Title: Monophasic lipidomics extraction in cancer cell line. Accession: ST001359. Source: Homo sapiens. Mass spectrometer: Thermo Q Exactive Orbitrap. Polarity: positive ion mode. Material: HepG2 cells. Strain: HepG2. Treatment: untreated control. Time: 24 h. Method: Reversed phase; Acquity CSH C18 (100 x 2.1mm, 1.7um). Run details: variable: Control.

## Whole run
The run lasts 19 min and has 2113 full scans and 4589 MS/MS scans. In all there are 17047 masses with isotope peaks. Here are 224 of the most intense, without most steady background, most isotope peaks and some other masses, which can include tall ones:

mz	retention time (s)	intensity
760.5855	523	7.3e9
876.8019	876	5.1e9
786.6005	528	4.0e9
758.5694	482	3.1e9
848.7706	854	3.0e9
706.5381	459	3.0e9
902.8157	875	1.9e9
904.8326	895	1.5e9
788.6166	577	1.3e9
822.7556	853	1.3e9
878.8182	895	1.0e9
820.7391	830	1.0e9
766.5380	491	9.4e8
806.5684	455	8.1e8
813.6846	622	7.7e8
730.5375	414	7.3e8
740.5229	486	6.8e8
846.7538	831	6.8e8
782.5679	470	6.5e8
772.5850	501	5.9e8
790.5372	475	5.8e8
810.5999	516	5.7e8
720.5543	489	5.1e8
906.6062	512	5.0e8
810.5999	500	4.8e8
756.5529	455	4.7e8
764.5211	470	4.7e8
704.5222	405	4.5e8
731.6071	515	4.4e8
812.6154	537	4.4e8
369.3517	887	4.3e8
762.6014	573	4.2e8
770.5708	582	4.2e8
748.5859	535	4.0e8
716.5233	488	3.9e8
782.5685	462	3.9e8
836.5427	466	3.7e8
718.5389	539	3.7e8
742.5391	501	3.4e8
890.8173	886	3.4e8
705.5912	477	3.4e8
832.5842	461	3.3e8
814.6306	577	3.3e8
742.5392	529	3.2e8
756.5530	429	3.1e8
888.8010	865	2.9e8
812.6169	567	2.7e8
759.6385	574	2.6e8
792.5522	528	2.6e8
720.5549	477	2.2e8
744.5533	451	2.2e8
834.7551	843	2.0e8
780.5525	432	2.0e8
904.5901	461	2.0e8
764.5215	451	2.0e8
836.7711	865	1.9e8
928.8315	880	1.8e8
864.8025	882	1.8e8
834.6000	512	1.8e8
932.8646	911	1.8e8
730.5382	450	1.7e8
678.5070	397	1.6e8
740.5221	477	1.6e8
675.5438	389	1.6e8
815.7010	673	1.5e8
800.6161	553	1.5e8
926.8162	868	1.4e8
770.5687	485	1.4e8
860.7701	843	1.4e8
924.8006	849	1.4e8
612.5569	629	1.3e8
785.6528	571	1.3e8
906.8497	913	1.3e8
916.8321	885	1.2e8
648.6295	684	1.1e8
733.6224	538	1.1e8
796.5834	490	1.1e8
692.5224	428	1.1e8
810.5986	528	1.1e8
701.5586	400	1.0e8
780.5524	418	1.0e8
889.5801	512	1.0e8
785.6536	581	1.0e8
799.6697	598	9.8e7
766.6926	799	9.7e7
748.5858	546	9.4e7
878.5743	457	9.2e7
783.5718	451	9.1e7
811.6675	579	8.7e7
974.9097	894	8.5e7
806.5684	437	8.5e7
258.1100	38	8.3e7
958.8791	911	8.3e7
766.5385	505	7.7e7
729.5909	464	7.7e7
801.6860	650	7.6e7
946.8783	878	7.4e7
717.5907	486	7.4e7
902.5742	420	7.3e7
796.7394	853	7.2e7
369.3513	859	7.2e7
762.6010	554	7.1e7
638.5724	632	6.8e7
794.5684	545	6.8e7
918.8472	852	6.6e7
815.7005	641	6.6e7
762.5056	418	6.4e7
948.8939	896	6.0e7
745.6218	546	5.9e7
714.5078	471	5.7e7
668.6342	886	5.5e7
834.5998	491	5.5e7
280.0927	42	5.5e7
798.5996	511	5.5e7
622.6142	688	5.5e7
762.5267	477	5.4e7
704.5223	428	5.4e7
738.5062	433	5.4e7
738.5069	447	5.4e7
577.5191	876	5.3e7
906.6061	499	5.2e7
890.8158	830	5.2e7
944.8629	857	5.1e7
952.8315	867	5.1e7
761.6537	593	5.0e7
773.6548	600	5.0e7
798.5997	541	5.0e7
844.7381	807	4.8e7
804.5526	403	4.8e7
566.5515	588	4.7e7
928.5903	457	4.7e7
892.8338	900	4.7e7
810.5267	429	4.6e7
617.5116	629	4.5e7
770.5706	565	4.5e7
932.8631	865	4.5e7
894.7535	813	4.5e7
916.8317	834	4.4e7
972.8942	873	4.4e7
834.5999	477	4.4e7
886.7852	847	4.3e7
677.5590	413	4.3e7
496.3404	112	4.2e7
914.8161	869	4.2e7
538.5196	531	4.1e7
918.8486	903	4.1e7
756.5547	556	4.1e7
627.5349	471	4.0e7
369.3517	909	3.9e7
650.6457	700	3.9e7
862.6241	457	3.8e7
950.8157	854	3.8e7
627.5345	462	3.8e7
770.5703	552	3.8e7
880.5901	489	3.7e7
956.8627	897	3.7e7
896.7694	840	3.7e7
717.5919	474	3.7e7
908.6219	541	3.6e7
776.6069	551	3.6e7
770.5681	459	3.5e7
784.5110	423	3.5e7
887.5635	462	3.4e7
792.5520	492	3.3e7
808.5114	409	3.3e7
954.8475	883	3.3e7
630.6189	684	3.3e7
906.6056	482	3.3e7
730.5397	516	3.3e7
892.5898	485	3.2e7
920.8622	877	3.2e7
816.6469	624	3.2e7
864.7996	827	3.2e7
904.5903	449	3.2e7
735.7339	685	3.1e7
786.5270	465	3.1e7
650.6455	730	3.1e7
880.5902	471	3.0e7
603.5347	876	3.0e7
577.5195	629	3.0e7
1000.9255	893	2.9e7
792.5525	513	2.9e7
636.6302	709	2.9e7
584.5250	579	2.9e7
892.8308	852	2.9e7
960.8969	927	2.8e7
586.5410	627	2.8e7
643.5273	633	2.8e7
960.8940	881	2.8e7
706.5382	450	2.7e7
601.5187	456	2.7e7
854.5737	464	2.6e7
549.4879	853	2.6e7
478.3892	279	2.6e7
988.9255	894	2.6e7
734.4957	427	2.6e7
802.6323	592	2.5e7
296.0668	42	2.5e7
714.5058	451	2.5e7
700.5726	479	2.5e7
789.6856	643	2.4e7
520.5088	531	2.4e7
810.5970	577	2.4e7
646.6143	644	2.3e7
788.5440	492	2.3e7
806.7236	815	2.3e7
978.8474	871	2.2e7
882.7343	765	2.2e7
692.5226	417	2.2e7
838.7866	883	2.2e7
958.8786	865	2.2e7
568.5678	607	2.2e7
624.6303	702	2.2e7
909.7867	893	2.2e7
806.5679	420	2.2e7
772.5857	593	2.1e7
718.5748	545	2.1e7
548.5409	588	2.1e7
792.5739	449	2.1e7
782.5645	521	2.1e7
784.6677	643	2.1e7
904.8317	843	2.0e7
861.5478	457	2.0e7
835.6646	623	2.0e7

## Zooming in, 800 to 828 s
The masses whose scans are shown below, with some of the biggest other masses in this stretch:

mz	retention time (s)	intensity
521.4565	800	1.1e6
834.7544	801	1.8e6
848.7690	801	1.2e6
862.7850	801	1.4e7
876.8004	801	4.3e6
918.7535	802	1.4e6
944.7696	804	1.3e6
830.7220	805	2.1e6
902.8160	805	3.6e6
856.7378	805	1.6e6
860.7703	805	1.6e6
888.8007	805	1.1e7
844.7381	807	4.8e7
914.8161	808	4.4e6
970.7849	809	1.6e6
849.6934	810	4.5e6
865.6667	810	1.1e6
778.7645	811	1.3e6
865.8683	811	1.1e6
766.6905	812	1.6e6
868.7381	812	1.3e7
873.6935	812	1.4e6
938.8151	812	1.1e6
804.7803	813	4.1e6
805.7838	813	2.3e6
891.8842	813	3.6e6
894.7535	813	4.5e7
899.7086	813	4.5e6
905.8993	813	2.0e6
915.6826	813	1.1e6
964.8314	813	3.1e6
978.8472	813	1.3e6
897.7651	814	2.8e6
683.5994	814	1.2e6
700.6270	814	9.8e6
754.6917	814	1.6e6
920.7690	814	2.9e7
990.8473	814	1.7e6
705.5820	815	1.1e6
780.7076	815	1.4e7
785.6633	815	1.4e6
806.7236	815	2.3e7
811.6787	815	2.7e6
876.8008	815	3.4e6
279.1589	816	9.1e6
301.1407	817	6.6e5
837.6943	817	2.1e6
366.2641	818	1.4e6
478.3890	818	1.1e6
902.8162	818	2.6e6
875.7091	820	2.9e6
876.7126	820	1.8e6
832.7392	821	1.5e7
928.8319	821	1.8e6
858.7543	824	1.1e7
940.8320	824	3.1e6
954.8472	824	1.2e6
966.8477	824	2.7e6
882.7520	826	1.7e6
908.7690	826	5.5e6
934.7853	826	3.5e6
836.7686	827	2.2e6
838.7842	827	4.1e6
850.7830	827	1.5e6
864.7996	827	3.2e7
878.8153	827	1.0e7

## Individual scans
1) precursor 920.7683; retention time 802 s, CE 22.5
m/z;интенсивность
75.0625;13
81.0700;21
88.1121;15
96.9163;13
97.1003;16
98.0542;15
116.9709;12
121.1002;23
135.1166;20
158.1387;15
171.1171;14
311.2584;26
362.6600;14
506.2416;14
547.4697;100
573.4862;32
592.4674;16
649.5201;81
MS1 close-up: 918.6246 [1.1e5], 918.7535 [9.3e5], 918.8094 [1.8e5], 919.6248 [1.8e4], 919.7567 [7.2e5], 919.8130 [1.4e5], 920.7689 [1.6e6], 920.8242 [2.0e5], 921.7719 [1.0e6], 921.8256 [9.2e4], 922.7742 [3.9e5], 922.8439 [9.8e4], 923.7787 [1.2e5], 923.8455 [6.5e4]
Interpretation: Composition C59H102NO6+; not identified further.
Peaks:
  649.5201: C43H69O4+
  592.4674: C36H64O6+•
  573.4862: C37H65O4+
  547.4697: C35H63O4+
  311.2584: C19H35O3+
  171.1171: C13H15+
  135.1166: C10H15+
  121.1002: C9H13+
  97.1003: C7H13+
  81.0700: C6H9+

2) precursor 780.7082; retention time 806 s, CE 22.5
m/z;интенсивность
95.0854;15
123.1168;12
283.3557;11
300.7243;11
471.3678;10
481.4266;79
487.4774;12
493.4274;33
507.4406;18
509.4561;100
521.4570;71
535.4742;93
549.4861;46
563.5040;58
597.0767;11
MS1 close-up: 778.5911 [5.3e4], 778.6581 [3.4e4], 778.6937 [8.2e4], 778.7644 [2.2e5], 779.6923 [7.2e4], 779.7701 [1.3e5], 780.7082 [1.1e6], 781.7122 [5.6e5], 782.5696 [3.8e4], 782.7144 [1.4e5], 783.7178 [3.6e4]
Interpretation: triacylglycerol; TG 45:1; C48H90O6; [M+NH4]+.
Peaks:
  563.5040: C36H67O4+
  549.4861: C35H65O4+
  535.4742: C34H63O4+
  521.4570: C33H61O4+
  509.4561: C32H61O4+
  507.4406: C32H59O4+
  493.4274: C31H57O4+
  487.4774: C33H61NO+•
  481.4266: C30H57O4+
  471.3678: C27H51O6+
  123.1168: C9H15+
  95.0854: C7H11+

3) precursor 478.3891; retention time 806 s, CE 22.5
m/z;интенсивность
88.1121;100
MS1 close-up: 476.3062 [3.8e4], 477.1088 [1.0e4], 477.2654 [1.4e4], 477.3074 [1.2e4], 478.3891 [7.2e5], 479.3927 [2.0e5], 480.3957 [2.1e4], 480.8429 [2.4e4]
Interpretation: Composition C29H52NO4+; not identified further.
Peaks:
  88.1121: C5H14N+

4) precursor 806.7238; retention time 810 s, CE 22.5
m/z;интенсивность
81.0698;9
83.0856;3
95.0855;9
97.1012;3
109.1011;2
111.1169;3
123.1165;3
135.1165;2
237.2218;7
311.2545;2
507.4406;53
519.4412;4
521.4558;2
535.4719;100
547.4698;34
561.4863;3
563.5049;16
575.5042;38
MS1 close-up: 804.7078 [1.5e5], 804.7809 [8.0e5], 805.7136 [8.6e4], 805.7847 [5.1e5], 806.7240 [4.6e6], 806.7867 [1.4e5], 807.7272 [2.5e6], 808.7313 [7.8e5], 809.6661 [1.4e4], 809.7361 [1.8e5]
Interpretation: triacylglycerol; TG 47:2; C50H92O6; [M+NH4]+.
Peaks:
  575.5042: C37H67O4+
  563.5049: C36H67O4+
  547.4698: C35H63O4+
  535.4719: C34H63O4+
  507.4406: C32H59O4+
  237.2218: C16H29O+
  95.0855: C7H11+
  81.0698: C6H9+

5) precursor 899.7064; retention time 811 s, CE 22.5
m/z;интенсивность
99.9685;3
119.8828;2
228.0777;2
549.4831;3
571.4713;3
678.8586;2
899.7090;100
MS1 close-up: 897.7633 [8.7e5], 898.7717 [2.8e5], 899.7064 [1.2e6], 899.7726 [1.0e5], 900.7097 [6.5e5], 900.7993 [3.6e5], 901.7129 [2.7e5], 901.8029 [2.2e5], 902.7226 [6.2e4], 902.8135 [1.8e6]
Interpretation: Best ion formula, uncertain: C57H96NaO6+.
Peaks:
  899.7090: C57H96NaO6+ precursor
  549.4831: C33H66NaO4+
  228.0777: C14H12O3+•

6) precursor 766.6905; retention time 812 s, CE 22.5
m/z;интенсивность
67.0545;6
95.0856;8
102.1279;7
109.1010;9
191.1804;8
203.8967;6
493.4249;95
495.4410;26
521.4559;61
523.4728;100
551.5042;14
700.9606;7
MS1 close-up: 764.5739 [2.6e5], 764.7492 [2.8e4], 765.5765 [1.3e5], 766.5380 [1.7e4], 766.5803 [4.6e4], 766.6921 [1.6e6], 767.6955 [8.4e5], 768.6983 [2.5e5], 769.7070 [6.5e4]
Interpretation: Lipid: TG 44:1 (C47H88O6, [M+NH4]+). Sum composition; the individual chains are not resolved.
Peaks:
  551.5042: C35H67O4+
  523.4728: C33H63O4+
  521.4559: C33H61O4+
  495.4410: C31H59O4+
  493.4249: C31H57O4+
  191.1804: C14H23+
  109.1010: C8H13+
  102.1279: C6H16N+
  95.0856: C7H11+
  67.0545: C5H7+

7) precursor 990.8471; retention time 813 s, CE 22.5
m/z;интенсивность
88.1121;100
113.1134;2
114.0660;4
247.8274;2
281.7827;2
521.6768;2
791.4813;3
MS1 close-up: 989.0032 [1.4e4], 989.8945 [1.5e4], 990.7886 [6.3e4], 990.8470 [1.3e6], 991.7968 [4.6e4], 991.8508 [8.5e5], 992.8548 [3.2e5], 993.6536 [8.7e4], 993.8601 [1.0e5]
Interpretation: Best ion formula, uncertain: C64H112NO6+.

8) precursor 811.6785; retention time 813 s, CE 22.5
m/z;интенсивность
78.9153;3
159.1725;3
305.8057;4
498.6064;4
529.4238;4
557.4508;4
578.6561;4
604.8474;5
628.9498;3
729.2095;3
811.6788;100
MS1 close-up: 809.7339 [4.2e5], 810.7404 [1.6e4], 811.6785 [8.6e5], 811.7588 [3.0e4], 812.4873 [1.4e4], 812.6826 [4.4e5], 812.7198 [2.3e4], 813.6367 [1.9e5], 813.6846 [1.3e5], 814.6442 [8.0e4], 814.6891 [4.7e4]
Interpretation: Elutes with scan 4, and the two masses fit one molecule, C50H92O6, as [M+NH4]+ there and [M+Na]+ here. That would make the ion C50H92NaO6+.

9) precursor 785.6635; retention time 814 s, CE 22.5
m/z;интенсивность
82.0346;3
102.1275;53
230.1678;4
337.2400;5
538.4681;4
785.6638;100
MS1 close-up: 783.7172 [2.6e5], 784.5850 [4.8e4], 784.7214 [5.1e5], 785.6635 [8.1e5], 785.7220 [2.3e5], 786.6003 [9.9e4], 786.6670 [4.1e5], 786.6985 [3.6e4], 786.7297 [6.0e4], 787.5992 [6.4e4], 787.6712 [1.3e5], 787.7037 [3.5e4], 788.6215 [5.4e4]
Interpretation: Appears at about the same time as scan 2, and the two masses fit one molecule, C48H90O6, as [M+NH4]+ there and [M+Na]+ here. That would make the ion C48H90NaO6+.

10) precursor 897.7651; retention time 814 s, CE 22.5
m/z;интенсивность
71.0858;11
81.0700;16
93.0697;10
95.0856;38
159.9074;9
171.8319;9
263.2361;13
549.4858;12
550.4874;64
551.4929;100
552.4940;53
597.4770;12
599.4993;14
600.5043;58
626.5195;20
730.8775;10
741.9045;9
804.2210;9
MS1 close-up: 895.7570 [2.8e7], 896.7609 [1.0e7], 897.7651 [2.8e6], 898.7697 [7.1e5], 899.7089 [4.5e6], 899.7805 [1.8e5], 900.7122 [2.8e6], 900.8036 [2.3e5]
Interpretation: Best ion formula, uncertain: C56H101N2O6+. This ion alone may not settle the call.
Peaks:
  599.4993: C34H67N2O6+
  597.4770: C38H63NO4+•
  551.4929: C37H63N2O+
  550.4874: C37H62N2O+•
  263.2361: C18H31O+
  95.0856: C7H11+
  93.0697: C7H9+
  81.0700: C6H9+
  71.0858: C5H11+

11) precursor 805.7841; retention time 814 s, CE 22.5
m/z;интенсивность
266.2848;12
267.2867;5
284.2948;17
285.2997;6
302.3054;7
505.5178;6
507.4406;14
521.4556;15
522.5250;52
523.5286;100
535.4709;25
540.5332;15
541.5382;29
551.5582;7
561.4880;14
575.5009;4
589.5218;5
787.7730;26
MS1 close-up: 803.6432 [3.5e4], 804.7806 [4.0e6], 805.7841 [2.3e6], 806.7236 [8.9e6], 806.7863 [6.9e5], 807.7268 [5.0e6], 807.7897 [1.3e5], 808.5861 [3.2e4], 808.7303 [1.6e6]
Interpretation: Best ion formula, uncertain: C52H102NO4+. What was isolated is the M+1 isotope of that ion.

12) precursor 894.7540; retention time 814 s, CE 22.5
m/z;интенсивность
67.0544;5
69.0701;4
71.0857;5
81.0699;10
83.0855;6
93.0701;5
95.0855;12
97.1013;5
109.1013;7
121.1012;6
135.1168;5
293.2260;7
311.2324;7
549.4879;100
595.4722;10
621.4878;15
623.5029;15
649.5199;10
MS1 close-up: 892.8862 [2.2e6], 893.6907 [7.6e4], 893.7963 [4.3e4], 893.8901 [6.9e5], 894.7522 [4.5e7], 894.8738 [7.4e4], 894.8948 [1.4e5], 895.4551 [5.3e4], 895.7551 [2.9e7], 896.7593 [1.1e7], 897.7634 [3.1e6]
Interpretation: Comes out with scan 5, and together they fit one molecule, C57H96O6, as [M+Na]+ there and [M+NH4]+ here. [M+NH4]+ of TG 54:7, C57H96O6 (rule-based lipid annotation).
Peaks:
  649.5199: C43H69O4+
  623.5029: C41H67O4+
  621.4878: C41H65O4+
  595.4722: C39H63O4+
  549.4879: C35H65O4+
  293.2260: C22H29+
  135.1168: C10H15+
  121.1012: C9H13+
  109.1013: C8H13+
  97.1013: C7H13+
  95.0855: C7H11+
  93.0701: C7H9+
  83.0855: C6H11+
  81.0699: C6H9+
  71.0857: C5H11+
  69.0701: C5H9+
  67.0544: C5H7+

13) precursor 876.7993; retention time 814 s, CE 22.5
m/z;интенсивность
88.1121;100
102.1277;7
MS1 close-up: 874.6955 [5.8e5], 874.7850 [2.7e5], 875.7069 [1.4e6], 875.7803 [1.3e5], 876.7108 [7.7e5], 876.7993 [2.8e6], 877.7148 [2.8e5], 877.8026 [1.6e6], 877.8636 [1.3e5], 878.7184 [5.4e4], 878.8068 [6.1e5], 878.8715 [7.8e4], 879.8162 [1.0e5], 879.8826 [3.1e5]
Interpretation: Best ion formula, uncertain: C55H106NO6+.

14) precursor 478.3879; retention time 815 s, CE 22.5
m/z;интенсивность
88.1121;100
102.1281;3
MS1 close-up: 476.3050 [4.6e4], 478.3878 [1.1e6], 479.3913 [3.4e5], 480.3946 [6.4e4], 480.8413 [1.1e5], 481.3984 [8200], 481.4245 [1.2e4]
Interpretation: Composition C29H52NO4+; not identified further.
Peaks:
  88.1121: C5H14N+

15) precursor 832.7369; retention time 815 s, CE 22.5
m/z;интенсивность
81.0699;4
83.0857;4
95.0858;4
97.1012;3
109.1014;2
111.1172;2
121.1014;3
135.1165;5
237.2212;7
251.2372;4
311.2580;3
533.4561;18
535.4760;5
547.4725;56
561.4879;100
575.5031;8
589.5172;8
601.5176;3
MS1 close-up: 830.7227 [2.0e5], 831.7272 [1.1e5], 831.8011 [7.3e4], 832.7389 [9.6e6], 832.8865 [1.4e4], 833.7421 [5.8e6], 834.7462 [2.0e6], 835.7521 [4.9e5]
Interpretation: [M+NH4]+ of TG 49:3, C52H94O6 (rule-based lipid annotation).
Peaks:
  589.5172: C38H69O4+
  575.5031: C37H67O4+
  561.4879: C36H65O4+
  547.4725: C35H63O4+
  533.4561: C34H61O4+
  237.2212: C16H29O+
  135.1165: C10H15+
  95.0858: C7H11+

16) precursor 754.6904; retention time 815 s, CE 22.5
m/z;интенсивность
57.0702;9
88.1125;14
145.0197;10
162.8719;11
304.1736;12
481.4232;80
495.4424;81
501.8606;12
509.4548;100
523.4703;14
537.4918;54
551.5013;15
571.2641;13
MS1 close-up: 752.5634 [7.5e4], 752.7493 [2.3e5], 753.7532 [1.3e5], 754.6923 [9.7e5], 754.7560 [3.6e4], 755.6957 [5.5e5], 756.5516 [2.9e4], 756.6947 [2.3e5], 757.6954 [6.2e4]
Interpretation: Composition C46H92NO6+; not identified further. Likely class: Glycerolipids.
Peaks:
  551.5013: C35H67O4+
  523.4703: C33H63O4+
  509.4548: C32H61O4+
  495.4424: C31H59O4+
  481.4232: C30H57O4+
  304.1736: C14H26NO6+
  57.0702: C4H9+

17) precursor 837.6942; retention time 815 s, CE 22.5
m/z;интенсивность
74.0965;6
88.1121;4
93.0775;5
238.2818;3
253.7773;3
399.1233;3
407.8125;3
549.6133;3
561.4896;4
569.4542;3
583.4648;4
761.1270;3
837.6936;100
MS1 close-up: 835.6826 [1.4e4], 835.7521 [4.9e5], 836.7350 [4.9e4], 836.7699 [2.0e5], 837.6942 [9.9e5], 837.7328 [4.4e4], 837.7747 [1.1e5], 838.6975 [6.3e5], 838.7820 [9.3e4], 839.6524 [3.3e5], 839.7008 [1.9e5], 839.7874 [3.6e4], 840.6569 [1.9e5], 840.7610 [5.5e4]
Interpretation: Appears at about the same time as scan 15, and together they fit one molecule, C52H94O6, as [M+NH4]+ there and [M+Na]+ here. That would make the ion C52H94NaO6+.

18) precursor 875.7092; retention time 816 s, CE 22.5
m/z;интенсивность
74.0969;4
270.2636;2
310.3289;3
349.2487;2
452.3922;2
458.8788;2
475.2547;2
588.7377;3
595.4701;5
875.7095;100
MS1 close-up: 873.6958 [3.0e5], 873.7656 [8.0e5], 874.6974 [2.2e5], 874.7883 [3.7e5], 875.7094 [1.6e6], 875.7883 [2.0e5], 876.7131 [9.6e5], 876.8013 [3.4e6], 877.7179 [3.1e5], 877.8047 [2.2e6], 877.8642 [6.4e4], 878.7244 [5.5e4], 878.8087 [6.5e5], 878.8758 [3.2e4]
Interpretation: Best ion formula, uncertain: C55H96NaO6+. A better scan would help confirm this.

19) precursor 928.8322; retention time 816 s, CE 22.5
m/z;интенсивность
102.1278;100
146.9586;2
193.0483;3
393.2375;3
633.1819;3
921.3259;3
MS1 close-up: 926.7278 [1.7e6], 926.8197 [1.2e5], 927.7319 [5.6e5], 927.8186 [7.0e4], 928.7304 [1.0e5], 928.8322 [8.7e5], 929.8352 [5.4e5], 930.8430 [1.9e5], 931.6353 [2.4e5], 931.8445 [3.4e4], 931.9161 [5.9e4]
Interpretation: Best ion formula, uncertain: C59H110NO6+. Likely class: Glycerolipids.

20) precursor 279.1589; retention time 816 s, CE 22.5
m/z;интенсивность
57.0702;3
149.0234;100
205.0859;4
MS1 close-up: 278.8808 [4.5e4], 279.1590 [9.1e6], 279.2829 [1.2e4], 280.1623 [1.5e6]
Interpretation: Composition C16H23O4+; not identified further.
Peaks:
  149.0234: C8H5O3+ (C8H18O lost)
Ranked candidates for C16H22O4 [M+H]+:
  0.44 Dibutyl phthalate, CCCCOC(=O)c1ccccc1C(=O)OCCCC
  0.08 Diisobutyl phthalate, CC(C)COC(=O)c1ccccc1C(=O)OCC(C)C
  0.05 Butyl isobutyl phthalate, CCCCOC(=O)c1ccccc1C(=O)OCC(C)C
  0.05 Octyl hydrogen phthalate, CCCCCCCCOC(=O)c1ccccc1C(=O)O
  0.38 other

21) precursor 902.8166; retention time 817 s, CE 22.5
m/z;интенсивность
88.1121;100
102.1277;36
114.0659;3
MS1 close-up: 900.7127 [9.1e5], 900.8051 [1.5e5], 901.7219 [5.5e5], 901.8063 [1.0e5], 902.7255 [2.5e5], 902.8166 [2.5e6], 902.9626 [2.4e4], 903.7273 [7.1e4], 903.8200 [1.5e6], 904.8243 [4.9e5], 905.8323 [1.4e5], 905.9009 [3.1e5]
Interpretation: Composition C57H108NO6+; not identified further.

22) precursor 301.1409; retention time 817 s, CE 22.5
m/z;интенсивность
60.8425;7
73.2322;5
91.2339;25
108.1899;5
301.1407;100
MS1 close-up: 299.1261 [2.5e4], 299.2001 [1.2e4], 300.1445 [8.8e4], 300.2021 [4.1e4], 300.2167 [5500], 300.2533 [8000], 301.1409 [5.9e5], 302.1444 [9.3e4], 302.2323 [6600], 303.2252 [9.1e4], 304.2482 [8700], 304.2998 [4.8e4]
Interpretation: Composition C16H22NaO4+; not identified further. This ion alone may not settle the call.

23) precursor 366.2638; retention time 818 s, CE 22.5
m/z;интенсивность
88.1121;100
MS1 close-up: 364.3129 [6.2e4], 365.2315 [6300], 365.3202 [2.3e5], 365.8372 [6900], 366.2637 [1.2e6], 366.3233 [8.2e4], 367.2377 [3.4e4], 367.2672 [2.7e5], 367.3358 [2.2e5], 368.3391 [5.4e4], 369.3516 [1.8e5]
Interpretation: Best ion formula, uncertain: C21H36NO4+. A better scan would help confirm this.
Peaks:
  88.1121: C5H14N+
Ranked candidates for C21H32O4 [M+NH4]+:
  0.14 CC(=O)C1(O)CCC2C3CCC4CC(O)CCC4(C)C3C(=O)CC21C
  0.86 other

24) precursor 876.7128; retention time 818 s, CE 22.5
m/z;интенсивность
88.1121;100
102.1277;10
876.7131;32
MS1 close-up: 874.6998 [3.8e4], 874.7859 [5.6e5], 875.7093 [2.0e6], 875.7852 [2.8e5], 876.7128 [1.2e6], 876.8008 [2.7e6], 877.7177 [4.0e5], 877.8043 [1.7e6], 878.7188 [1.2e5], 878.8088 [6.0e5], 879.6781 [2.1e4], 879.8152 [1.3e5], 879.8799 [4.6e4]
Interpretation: Best ion formula, uncertain: C55H96NaO6+. What was isolated is the M+1 isotope of that ion. The spectrum may be mixed.

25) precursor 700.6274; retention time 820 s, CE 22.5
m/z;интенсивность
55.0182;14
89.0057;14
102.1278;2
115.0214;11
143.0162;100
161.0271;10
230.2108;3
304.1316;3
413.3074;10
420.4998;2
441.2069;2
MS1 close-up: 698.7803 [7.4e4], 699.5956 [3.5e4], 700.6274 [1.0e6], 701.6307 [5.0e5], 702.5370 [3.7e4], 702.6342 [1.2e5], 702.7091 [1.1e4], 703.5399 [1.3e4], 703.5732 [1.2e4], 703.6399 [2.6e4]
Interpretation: Best ion formula, uncertain: C42H86NO4S+.
Peaks:
  161.0271: C6H9O3S+
  143.0162: C6H7O2S+
  115.0214: C5H7OS+
  89.0057: C3H5OS+
  55.0182: C3H3O+
Ranked candidates for C42H82O4S [M+NH4]+:
  0.20 CC(C)CCCCCCCCCCCCCCCOC(=O)CCSCCC(=O)OCCCCCCCCCCCCCCCC(C)C
  0.11 octadecyl 3-(3-octadecoxy-3-oxopropyl)sulfanylpropanoate, CCCCCCCCCCCCCCCCCCOC(=O)CCSCCC(=O)OCCCCCCCCCCCCCCCCCC
  0.07 CCCCCCCCC(CCCCCCCC)COC(=O)CCSCCC(=O)OCC(CCCCCCCC)CCCCCCCC
  0.62 other

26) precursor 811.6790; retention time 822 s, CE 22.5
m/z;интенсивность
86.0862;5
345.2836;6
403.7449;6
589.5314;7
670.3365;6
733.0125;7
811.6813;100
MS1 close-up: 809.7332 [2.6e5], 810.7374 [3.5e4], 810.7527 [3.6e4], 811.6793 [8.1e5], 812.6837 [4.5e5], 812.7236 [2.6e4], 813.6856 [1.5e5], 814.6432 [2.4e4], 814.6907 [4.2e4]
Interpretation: Comes out with scan 4, and together they fit one molecule, C50H92O6, as [M+NH4]+ there and [M+Na]+ here. That would make the ion C50H92NaO6+.

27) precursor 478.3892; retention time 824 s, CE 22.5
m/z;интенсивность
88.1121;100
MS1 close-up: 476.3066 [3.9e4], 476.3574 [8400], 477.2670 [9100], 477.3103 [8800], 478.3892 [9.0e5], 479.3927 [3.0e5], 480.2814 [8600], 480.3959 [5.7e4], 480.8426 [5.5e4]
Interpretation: Composition C29H52NO4+; not identified further.
Peaks:
  88.1121: C5H14N+

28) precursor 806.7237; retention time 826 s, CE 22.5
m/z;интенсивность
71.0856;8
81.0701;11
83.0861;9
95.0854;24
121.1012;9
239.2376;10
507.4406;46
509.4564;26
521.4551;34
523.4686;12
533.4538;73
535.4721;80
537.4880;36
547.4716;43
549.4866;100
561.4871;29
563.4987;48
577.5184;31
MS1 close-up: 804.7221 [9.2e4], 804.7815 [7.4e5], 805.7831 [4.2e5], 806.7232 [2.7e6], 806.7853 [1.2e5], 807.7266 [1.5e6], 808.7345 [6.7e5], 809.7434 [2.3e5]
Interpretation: Lipid: TG 47:2 (C50H92O6, [M+NH4]+). Only the total of carbons and double bonds is known.
Peaks:
  577.5184: C37H69O4+
  561.4871: C36H65O4+
  549.4866: C35H65O4+
  547.4716: C35H63O4+
  537.4880: C34H65O4+
  535.4721: C34H63O4+
  533.4538: C34H61O4+
  521.4551: C33H61O4+
  509.4564: C32H61O4+
  507.4406: C32H59O4+
  239.2376: C16H31O+
  121.1012: C9H13+
  95.0854: C7H11+
  83.0861: C6H11+
  81.0701: C6H9+
  71.0856: C5H11+

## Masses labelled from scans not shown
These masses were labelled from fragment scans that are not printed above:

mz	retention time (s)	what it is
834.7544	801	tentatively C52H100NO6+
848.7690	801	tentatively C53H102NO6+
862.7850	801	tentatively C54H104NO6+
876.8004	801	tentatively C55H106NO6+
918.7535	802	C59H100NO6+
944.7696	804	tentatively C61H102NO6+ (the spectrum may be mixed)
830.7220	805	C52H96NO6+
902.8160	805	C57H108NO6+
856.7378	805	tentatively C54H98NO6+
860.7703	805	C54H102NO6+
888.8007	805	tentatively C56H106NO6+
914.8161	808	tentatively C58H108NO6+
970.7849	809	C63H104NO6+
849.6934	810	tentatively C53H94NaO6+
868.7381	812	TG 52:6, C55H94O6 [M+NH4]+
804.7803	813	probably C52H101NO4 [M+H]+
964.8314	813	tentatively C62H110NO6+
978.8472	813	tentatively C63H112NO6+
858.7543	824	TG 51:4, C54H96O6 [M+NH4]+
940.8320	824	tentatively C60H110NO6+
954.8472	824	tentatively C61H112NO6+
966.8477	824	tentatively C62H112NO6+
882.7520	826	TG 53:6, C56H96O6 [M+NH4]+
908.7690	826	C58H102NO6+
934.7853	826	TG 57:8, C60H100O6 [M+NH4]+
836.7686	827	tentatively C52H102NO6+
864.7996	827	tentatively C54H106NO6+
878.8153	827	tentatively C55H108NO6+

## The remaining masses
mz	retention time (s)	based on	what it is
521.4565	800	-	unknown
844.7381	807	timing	probably [M+NH4]+ of the molecule that gives 849.6934 (tentatively C53H94O6)
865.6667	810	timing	probably [M+K]+ of the molecule that gives 849.6934 (tentatively C53H94O6)
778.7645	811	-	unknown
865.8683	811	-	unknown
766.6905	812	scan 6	TG 44:1, C47H88O6 [M+NH4]+
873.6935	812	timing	probably [M+Na]+ of the molecule that gives 868.7381 (TG 52:6)
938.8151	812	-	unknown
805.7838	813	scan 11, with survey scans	probably an isotope peak of 804.7803
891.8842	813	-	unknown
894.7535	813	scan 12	TG 54:7, C57H96O6 [M+NH4]+
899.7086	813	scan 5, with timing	probably [M+Na]+ of the molecule that gives 894.7535 (TG 54:7)
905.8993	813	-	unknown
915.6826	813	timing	probably [M+K]+ of the molecule that gives 894.7535 (TG 54:7)
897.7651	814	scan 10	tentatively C56H101N2O6+
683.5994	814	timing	probably [M+H]+ of the molecule that gives 700.6270 (tentatively C42H82O4S)
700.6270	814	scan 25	tentatively C42H86NO4S+, which with 683.5994 and 705.5820 fits [M+NH4]+ of C42H82O4S
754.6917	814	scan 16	C46H92NO6+
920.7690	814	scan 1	C59H102NO6+
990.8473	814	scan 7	tentatively C64H112NO6+
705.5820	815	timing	probably [M+Na]+ of the molecule that gives 700.6270 (tentatively C42H82O4S)
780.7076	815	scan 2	TG 45:1, C48H90O6 [M+NH4]+
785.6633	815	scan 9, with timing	probably [M+Na]+ of the molecule that gives 780.7076 (TG 45:1)
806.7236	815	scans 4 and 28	TG 47:2, C50H92O6 [M+NH4]+
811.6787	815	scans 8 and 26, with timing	probably [M+Na]+ of the molecule that gives 806.7236 (TG 47:2)
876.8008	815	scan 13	tentatively C55H106NO6+
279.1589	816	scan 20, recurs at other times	C16H23O4+ (perhaps background, or a peak's tail)
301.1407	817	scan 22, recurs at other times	probably C16H22NaO4+ (perhaps background, or a peak's tail)
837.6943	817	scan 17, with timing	probably [M+Na]+ of the molecule that gives 832.7392 (TG 49:3)
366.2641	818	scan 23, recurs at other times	tentatively C21H36NO4+ (perhaps background, or a peak's tail)
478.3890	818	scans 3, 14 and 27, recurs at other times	C29H52NO4+ (perhaps background, or a peak's tail)
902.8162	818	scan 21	C57H108NO6+
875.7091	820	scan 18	tentatively C55H96NaO6+
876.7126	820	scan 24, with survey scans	probably an isotope peak of 875.7091
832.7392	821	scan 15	TG 49:3, C52H94O6 [M+NH4]+
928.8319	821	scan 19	tentatively C59H110NO6+
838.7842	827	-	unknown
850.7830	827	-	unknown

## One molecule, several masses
- At 810 s, 3 masses probably come from one molecule, C53H94O6: 849.6934 [M+Na]+, 844.7381 [M+NH4]+ and 865.6667 [M+K]+.
- At 812 s, 2 masses probably come from one molecule, TG 52:6 (C55H94O6): 868.7381 [M+NH4]+ and 873.6935 [M+Na]+.
- At 813 s, 3 masses probably come from one molecule, TG 54:7 (C57H96O6): 894.7535 [M+NH4]+, 899.7086 [M+Na]+ and 915.6826 [M+K]+.
- At 814 s, 3 masses probably come from one molecule, C42H82O4S: 700.6270 [M+NH4]+, 683.5994 [M+H]+ and 705.5820 [M+Na]+.
- At 815 s, 2 masses probably come from one molecule, TG 45:1 (C48H90O6): 780.7076 [M+NH4]+ and 785.6633 [M+Na]+.
- At 815 s, 2 masses probably come from one molecule, TG 47:2 (C50H92O6): 806.7236 [M+NH4]+ and 811.6787 [M+Na]+.
- At 821 s, 2 masses probably come from one molecule, TG 49:3 (C52H94O6): 832.7392 [M+NH4]+ and 837.6943 [M+Na]+.